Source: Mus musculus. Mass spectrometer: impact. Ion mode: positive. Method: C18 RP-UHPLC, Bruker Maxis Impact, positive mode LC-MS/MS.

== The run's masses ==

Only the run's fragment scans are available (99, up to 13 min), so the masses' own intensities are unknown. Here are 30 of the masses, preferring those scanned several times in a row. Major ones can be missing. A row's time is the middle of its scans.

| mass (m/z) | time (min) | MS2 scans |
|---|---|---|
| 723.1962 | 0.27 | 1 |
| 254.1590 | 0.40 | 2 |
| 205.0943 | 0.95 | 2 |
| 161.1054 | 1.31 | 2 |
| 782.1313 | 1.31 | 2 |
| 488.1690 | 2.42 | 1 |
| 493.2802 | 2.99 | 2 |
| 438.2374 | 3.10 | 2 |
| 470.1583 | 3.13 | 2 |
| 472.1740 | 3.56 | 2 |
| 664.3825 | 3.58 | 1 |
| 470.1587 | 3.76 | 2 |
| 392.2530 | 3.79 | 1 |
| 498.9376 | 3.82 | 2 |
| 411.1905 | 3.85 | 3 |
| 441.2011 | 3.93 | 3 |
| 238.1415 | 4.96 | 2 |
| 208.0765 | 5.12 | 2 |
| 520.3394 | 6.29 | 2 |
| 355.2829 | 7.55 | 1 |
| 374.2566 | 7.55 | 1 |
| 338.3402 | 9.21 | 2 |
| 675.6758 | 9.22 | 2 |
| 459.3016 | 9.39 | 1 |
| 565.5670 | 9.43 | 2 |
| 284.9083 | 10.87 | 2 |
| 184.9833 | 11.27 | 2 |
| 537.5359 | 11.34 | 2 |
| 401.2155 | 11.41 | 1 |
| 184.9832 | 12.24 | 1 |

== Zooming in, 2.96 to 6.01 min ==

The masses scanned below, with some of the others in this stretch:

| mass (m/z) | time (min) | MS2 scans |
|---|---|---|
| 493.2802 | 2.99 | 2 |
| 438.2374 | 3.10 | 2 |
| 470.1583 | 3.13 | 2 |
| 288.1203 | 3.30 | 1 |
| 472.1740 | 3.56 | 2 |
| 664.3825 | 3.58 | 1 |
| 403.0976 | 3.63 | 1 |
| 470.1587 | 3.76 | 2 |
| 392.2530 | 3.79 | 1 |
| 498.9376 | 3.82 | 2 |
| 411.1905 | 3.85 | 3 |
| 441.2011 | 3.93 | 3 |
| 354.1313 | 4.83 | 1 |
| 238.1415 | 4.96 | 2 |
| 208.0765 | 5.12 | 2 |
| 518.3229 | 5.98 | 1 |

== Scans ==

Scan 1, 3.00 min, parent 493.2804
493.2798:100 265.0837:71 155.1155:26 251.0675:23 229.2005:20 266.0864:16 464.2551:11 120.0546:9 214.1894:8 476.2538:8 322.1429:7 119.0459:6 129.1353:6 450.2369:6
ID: [M+H]+ of C28H36N4O4; a weak lead is O=C1C2c3cc(ccc3OC2c2ccc(O)cc2)C2CC(O)=NCCCN1CCCCNCCCN2 or something close to it. Estimated probability 0.51.
Possible structures for C28H36N4O4 [M+H]+ (probability):
O=C1C2c3cc(ccc3OC2c2ccc(O)cc2)C2CC(O)=NCCCN1CCCCNCCCN2, p=0.35
O=C1CC2NCCCNCCCCN(CCCN1)C(=O)C=Cc1ccc(O)c(c1)Oc1ccc2cc1, p=0.12
O=C1CC2NCCCNCCCCN(CCCN1)C(=O)C1c3c(cccc32)OC1c1ccc(O)cc1, p=0.11
O=C1CC2NCCCCNCCCN(CCCN1)C(=O)C1c3cc2ccc3OC1c1ccc(O)cc1, p=0.06
none of these, p=0.36
Annotated peaks:
120.0546: C6H6N3+
155.1155: C8H15N2O+
214.1894: C11H24N3O+
229.2005: C11H25N4O+
251.0675: C16H11O3+
265.0837: C17H13O3+
322.1429: C20H20NO3+ loss of C8H17N3O
450.2369: C26H32N3O4+ loss of C2H5N
476.2538: C28H34N3O4+ loss of NH3
493.2798: C28H37N4O4+ (precursor)

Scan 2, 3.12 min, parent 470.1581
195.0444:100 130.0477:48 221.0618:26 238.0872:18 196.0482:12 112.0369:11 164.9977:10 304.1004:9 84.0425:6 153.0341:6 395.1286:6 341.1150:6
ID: Tentative composition C20H28N3O8S+. Estimated probability 0.70. Likely class: Carboxylic acids and derivatives.
Annotated peaks:
84.0425: C4H6NO+
130.0477: C5H8NO3+
238.0872: C12H16NO2S+
304.1004: C12H18NO8+ loss of C8H10N2S
341.1150: C15H21N2O5S+ loss of C5H7NO3

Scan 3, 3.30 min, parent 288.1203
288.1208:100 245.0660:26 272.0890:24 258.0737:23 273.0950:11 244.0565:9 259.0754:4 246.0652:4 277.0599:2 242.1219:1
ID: Reads as metal adduct ion. Estimated probability 0.52.

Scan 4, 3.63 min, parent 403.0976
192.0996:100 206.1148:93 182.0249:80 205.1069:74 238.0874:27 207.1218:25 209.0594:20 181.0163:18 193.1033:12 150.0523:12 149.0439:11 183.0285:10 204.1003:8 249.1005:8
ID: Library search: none. Tentative formulas, best first: C16H23N2O6S2+, score 0.11; C19H20ClN4O2S+, score 0.11.

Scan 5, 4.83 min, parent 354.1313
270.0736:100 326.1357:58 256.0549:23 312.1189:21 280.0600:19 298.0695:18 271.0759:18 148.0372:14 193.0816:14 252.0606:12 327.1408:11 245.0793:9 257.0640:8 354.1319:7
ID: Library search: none. Tentative formulas, best first: C12H24N3O7S+, score 0.17. Losses from the precursor: CO to 326.1357, C2H2O to 312.1189.

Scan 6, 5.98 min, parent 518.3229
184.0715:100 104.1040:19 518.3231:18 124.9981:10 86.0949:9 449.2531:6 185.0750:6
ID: Ion C26H49NO7P+, likely [M+H]+ of C26H48NO7P; structure open. Estimated probability 0.89. Likely class: Glycerophospholipids.
Annotated peaks:
86.0949: C5H12N+
124.9981: C2H6O4P+
184.0715: C5H15NO4P+
518.3231: C26H49NO7P+ (precursor)

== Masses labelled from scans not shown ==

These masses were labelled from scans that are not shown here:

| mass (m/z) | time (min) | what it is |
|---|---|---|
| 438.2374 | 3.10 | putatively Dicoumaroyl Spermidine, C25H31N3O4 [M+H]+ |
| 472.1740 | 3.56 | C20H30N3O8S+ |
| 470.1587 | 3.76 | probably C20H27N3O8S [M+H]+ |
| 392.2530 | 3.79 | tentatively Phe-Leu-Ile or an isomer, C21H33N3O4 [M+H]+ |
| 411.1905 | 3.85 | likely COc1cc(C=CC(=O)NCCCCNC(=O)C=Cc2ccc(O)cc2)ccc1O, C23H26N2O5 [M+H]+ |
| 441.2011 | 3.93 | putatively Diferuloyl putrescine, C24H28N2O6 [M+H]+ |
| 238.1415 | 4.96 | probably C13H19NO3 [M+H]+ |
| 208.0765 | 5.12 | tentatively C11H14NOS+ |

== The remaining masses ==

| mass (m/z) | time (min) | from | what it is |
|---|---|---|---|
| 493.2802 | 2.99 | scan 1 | tentatively O=C1C2c3cc(ccc3OC2c2ccc(O)cc2)C2CC(O)=NCCCN1CCCCNCCCN2 or an isomer, C28H36N4O4 [M+H]+ |
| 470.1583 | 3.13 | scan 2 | tentatively C20H28N3O8S+ |
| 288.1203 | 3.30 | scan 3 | probably a metal adduct ion |
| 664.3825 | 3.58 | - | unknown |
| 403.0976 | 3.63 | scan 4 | unknown |
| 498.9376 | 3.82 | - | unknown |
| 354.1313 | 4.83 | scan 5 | unknown |
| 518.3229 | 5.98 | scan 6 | probably C26H48NO7P [M+H]+ |